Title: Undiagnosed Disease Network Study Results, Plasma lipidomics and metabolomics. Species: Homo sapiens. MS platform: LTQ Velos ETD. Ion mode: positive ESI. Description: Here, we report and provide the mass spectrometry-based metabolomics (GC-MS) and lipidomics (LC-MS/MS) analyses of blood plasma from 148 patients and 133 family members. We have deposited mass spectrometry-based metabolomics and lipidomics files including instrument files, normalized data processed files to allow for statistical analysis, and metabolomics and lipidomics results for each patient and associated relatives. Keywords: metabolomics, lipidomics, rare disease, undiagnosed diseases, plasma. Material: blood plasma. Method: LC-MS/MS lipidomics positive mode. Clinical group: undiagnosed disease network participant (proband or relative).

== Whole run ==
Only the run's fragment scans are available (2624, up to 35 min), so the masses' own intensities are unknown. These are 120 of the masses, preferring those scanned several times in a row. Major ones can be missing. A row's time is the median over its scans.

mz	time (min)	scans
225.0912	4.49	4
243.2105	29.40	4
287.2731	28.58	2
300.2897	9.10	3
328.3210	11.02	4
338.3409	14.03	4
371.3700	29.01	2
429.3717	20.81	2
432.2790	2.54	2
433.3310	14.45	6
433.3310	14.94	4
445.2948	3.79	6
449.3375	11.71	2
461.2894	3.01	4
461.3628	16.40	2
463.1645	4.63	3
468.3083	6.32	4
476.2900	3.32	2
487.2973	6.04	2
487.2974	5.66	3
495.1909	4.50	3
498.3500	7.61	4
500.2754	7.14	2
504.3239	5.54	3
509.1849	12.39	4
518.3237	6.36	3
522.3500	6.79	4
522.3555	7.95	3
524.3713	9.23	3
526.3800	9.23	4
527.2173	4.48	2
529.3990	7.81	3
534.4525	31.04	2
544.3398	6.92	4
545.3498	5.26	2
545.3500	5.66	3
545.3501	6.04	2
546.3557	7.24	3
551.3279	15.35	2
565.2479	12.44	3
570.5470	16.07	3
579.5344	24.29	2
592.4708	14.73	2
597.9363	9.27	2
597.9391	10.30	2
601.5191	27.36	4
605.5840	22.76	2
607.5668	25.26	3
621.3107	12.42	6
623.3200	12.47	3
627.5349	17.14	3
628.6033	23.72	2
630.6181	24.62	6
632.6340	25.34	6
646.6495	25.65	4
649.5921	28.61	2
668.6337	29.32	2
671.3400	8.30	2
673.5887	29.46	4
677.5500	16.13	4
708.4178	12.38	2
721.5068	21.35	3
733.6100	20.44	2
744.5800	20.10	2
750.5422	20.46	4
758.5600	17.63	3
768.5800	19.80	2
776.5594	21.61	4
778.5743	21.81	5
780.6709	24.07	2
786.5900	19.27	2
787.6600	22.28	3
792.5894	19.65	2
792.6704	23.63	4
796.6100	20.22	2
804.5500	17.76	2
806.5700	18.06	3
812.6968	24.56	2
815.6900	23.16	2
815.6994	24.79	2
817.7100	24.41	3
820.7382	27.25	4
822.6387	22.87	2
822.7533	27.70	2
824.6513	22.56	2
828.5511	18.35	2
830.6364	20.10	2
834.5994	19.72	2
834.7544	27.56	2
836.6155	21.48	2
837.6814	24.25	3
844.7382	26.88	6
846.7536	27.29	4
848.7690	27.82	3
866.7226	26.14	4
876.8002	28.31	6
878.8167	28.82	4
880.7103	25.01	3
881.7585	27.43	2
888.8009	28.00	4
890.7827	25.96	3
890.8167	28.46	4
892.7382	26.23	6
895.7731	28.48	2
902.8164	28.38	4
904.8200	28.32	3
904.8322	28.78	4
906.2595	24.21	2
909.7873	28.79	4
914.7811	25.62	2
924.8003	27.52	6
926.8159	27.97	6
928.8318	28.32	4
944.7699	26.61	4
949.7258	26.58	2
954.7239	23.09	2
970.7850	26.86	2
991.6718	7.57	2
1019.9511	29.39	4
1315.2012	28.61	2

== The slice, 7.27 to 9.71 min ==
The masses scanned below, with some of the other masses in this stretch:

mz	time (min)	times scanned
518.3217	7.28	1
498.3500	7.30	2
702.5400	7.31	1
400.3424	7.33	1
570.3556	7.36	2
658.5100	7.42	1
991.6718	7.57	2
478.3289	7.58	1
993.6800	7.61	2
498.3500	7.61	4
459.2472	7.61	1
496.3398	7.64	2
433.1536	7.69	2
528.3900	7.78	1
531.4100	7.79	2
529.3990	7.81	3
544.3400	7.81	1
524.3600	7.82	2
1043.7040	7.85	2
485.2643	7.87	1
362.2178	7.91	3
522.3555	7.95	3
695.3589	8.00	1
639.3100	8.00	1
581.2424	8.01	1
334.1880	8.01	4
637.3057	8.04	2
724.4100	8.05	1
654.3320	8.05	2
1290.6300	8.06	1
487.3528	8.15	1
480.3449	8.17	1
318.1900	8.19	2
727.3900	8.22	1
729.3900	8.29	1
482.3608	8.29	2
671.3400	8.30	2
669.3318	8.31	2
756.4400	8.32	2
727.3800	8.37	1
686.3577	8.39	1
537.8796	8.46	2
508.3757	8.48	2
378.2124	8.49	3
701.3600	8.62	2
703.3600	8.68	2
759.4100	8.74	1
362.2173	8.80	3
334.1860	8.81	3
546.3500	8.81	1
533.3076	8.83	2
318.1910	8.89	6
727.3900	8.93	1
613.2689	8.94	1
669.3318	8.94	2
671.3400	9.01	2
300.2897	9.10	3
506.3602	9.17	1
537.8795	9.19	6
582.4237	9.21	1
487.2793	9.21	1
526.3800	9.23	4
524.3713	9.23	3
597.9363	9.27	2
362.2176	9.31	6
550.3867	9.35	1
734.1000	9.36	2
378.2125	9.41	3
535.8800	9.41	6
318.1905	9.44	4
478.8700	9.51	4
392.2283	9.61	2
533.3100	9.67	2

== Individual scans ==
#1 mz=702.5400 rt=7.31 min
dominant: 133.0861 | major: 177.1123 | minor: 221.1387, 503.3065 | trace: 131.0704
Ion C35H76NO12+, likely [M+NH4]+ of C35H72O12; structure open. (p = 0.96). Likely class: Organooxygen compounds.
Possible structures for C35H72O12 [M+NH4]+ (probability):
- CCCCCCCCCCCCCOCCOCCOCCOCCOCCOCCOCCOCCOCCOCCOCCO (0.26)
- CC(C)CCCCCCCCCCOCCOCCOCCOCCOCCOCCOCCOCCOCCOCCOCCO (0.11)
- other (0.63)
Peaks:
- 131.0704 C6H11O3+
- 133.0861 C6H13O3+
- 177.1123 C8H17O4+
- 221.1387 C10H21O5+
- 503.3065 C22H47O12+

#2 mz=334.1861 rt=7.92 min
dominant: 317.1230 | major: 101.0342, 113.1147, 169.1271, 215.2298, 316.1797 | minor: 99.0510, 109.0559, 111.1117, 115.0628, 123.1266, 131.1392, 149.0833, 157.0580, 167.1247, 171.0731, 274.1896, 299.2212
Composition C15H28NO7+; not identified further. A better scan would help confirm this.

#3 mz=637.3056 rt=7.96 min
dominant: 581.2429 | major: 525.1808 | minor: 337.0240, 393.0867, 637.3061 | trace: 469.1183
Ion formula probably C33H51O8P2+. This ion alone may not settle the call. (p = 0.70).
Peaks:
- 337.0240 C11H15O8P2+
- 393.0867 C15H23O8P2+
- 469.1183 C21H27O8P2+
- 525.1808 C25H35O8P2+
- 581.2429 C29H43O8P2+
- 637.3061 C33H51O8P2+ (precursor)

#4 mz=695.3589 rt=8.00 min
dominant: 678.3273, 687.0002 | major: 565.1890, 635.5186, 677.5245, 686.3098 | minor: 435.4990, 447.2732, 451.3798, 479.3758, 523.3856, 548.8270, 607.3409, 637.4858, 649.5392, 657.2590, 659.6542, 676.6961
Ion formula probably C35H57N2O8P2+. This ion alone may not settle the call.

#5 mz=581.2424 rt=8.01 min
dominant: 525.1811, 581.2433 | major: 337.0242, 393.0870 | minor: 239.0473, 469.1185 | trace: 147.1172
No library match. Candidate ion formulas, none certain: C30H37N4O6S+ 0.12. Precursor loses C4H8 to 525.1811. Low-mass fragments fit 147.1172 C11H15+.

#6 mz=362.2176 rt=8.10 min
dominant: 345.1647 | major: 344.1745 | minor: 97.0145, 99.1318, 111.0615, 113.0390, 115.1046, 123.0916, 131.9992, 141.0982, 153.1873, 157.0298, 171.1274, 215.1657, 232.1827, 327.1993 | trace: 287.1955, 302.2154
Composition C17H32NO7+; not identified further. A better scan would help confirm this.

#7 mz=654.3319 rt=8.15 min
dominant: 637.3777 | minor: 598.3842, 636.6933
Ion formula probably C33H54NO8P2+. A better scan would help confirm this. Much of the strong signal is not assigned to this ion.

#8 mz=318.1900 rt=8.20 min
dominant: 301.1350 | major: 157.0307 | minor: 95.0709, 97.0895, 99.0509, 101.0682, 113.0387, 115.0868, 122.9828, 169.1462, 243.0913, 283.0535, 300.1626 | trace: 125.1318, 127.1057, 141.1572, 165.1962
Composition C15H28NO6+; not identified further. A better scan would help confirm this. Much of the strong signal is not assigned to this ion.

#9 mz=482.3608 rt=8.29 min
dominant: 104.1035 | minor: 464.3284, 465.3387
Composition C24H53NO6P+; not identified further. A better scan would help confirm this.

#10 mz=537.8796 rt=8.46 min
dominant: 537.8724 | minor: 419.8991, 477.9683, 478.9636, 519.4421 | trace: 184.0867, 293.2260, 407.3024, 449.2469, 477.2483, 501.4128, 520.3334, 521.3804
Reads as inorganic or metal-containing ion. A better scan would help confirm this. (p = 0.78)

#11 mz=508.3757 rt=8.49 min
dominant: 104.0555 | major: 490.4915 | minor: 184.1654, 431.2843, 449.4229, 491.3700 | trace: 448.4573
Ion formula probably C26H55NO6P+. A better scan would help confirm this.

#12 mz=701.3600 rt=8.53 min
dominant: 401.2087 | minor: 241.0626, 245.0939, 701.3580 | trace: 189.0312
Ion formula probably C35H59O10P2+. (p = 0.75).
Peaks:
- 189.0312 C7H10O4P+
- 241.0626 C11H14O4P+
- 245.0939 C11H18O4P+
- 401.2087 C20H34O6P+
- 701.3580 C35H59O10P2+ (precursor)

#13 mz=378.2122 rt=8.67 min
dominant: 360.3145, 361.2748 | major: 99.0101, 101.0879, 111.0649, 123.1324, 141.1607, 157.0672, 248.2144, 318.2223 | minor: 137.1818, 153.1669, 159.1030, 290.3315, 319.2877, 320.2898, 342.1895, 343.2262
Ion formula probably C17H32NO8+. A better scan would help confirm this.

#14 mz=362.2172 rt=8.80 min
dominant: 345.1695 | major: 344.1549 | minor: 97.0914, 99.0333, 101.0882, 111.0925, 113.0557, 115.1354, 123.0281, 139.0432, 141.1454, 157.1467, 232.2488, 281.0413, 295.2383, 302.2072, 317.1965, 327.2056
Composition C17H32NO7+; not identified further. A better scan would help confirm this.

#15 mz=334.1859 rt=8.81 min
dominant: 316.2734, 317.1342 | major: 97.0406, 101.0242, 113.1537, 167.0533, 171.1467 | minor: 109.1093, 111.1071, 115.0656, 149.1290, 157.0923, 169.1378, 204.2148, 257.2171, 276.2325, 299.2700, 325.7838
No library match. Formula: undetermined. Low-mass fragments fit 149.1290 C6H17N2O2+.

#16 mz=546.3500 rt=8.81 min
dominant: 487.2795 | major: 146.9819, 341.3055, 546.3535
Probably LPC 18:0, C26H54NO7P, as [M+Na]+. (p = 0.74).
Peaks:
- 146.9819 C2H5NaO4P+
- 341.3055 C21H41O3+
- 487.2795 C23H45NaO7P+
- 546.3535 C26H54NNaO7P+ (precursor)

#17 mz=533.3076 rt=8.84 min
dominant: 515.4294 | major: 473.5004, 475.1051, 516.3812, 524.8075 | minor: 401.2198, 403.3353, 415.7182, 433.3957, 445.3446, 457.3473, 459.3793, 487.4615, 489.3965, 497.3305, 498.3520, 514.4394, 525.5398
Ion formula probably C28H46NaO8+. A better scan would help confirm this.

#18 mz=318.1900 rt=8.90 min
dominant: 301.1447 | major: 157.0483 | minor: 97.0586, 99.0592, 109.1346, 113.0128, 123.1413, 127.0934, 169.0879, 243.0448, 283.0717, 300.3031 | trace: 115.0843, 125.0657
Composition C15H28NO6+; not identified further. A better scan would help confirm this. Much of the strong signal is not assigned to this ion.

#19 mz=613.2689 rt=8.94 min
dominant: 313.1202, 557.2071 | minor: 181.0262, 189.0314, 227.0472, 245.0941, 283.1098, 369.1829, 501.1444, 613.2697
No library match. Candidate ion formulas, none certain: C30H47O9P2+ 0.24. Precursor loses C4H8 to 557.2071.

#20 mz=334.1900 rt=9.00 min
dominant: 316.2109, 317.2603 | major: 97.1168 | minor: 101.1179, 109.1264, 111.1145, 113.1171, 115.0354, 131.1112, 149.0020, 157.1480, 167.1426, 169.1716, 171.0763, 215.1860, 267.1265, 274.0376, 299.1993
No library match. Formula: undetermined. Precursor loses C8H13NO5 to 131.1112. Low-mass fragments fit 171.0763 C7H11N2O3+.

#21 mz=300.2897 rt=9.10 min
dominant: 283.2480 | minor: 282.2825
Composition C18H38NO2+; not identified further.

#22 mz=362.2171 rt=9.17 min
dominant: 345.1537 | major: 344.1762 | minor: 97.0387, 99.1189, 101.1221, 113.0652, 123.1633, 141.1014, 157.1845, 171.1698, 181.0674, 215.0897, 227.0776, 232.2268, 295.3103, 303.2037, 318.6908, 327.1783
Composition C17H32NO7+; not identified further. A better scan would help confirm this.

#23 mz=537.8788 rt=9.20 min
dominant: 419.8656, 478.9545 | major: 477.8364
Reads as inorganic or metal-containing ion. A better scan would help confirm this. (p = 0.78)

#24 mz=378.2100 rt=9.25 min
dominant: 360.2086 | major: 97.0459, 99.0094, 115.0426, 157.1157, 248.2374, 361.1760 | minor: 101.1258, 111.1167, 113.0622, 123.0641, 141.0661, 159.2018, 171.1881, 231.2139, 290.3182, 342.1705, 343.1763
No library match. Formula: undetermined. Low-mass fragments fit 141.0661 C6H9N2O2+, 111.1167 C8H15+.

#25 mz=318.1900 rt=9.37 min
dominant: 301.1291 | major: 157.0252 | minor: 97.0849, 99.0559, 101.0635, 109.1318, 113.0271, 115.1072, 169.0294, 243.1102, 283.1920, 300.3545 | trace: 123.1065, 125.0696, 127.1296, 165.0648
Composition C15H28NO6+; not identified further. A better scan would help confirm this. Much of the strong signal is not assigned to this ion.

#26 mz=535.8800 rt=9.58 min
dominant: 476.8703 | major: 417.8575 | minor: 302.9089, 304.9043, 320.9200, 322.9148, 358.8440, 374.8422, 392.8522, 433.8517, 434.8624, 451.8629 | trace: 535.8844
Reads as inorganic or metal-containing ion. (p = 0.80)

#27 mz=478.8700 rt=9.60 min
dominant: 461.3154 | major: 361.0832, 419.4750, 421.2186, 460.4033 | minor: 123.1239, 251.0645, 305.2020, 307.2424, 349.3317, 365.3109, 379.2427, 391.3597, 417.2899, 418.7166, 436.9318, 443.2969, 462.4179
Reads as inorganic or metal-containing ion. A better scan would help confirm this. (p = 0.78)

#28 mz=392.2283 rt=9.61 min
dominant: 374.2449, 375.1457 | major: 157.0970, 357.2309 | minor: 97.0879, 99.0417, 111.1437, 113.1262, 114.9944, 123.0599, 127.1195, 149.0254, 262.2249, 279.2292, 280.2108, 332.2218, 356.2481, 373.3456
Ion formula probably C18H34NO8+. A better scan would help confirm this.

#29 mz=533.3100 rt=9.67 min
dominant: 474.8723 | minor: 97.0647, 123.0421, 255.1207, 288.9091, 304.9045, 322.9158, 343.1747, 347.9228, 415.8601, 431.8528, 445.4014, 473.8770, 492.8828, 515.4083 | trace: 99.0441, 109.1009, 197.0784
Ion formula probably C30H45O8+. A better scan would help confirm this. Much of the strong signal is not assigned to this ion.

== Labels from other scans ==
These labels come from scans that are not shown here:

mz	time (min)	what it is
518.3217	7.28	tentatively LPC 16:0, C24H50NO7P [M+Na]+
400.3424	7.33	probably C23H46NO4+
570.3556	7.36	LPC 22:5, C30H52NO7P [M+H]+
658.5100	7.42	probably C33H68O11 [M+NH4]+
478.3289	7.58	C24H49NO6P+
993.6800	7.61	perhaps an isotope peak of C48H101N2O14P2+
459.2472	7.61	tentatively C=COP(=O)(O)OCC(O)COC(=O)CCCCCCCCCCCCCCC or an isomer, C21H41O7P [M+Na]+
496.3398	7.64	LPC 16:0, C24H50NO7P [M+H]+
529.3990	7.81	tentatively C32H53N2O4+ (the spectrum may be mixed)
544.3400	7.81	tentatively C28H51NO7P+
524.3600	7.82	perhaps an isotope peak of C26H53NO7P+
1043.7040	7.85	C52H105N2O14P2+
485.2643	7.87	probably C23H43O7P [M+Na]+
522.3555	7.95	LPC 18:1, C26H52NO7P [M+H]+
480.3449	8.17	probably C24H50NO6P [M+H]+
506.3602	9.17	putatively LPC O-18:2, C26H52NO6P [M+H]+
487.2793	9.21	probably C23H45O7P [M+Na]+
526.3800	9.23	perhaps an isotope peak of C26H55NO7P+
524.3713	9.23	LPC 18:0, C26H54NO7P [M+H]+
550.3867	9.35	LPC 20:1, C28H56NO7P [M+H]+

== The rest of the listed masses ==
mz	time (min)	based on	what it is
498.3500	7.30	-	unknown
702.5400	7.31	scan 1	probably C35H72O12 [M+NH4]+
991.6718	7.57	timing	probably [2M+H]+ of the molecule that gives 496.3398 (LPC 16:0)
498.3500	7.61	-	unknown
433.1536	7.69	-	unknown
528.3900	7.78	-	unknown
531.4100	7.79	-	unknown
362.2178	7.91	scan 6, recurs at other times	probably C17H32NO7+ (perhaps background, or a peak's tail)
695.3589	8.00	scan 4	tentatively C35H57N2O8P2+
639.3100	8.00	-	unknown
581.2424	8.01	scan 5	unknown
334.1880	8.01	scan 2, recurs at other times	probably C15H28NO7+ (perhaps background, or a peak's tail)
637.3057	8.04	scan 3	tentatively C33H51O8P2+
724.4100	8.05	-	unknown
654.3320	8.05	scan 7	tentatively C33H54NO8P2+ (the spectrum may be mixed)
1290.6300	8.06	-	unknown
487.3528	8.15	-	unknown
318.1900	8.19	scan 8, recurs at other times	probably C15H28NO6+ (the spectrum may be mixed) (perhaps background, or a peak's tail)
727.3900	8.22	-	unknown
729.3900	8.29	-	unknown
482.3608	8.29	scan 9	probably C24H53NO6P+
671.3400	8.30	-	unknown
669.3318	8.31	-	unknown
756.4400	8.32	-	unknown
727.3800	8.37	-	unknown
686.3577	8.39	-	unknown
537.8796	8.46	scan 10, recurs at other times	probably an inorganic or metal-containing ion (perhaps background, or a peak's tail)
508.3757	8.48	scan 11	tentatively C26H55NO6P+
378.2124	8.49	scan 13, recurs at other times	tentatively C17H32NO8+ (perhaps background, or a peak's tail)
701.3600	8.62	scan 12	tentatively C35H59O10P2+
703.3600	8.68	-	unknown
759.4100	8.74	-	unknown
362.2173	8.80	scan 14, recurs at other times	probably C17H32NO7+ (perhaps background, or a peak's tail)
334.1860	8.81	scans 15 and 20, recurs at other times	unknown (perhaps background, or a peak's tail)
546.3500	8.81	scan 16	likely LPC 18:0, C26H54NO7P [M+Na]+
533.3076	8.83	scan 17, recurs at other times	tentatively C28H46NaO8+ (perhaps background, or a peak's tail)
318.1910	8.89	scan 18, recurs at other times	probably C15H28NO6+ (the spectrum may be mixed) (perhaps background, or a peak's tail)
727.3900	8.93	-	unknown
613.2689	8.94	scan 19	unknown
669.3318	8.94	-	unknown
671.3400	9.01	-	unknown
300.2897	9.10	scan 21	probably C18H38NO2+
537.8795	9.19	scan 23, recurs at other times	probably an inorganic or metal-containing ion (perhaps background, or a peak's tail)
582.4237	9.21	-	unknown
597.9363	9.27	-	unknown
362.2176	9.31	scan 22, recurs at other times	probably C17H32NO7+ (perhaps background, or a peak's tail)
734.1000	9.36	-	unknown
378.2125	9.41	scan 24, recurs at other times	unknown (perhaps background, or a peak's tail)
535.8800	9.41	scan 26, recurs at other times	probably an inorganic or metal-containing ion (perhaps background, or a peak's tail)
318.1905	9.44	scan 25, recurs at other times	probably C15H28NO6+ (the spectrum may be mixed) (perhaps background, or a peak's tail)
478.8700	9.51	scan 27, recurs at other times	probably an inorganic or metal-containing ion (perhaps background, or a peak's tail)
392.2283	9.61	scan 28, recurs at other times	tentatively C18H34NO8+ (perhaps background, or a peak's tail)
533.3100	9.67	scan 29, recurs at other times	tentatively C30H45O8+ (the spectrum may be mixed) (perhaps background, or a peak's tail)

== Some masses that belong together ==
- At 7.64 min, 2 masses probably come from one molecule, LPC 16:0 (C24H50NO7P): 496.3398 [M+H]+ and 991.6718 [2M+H]+.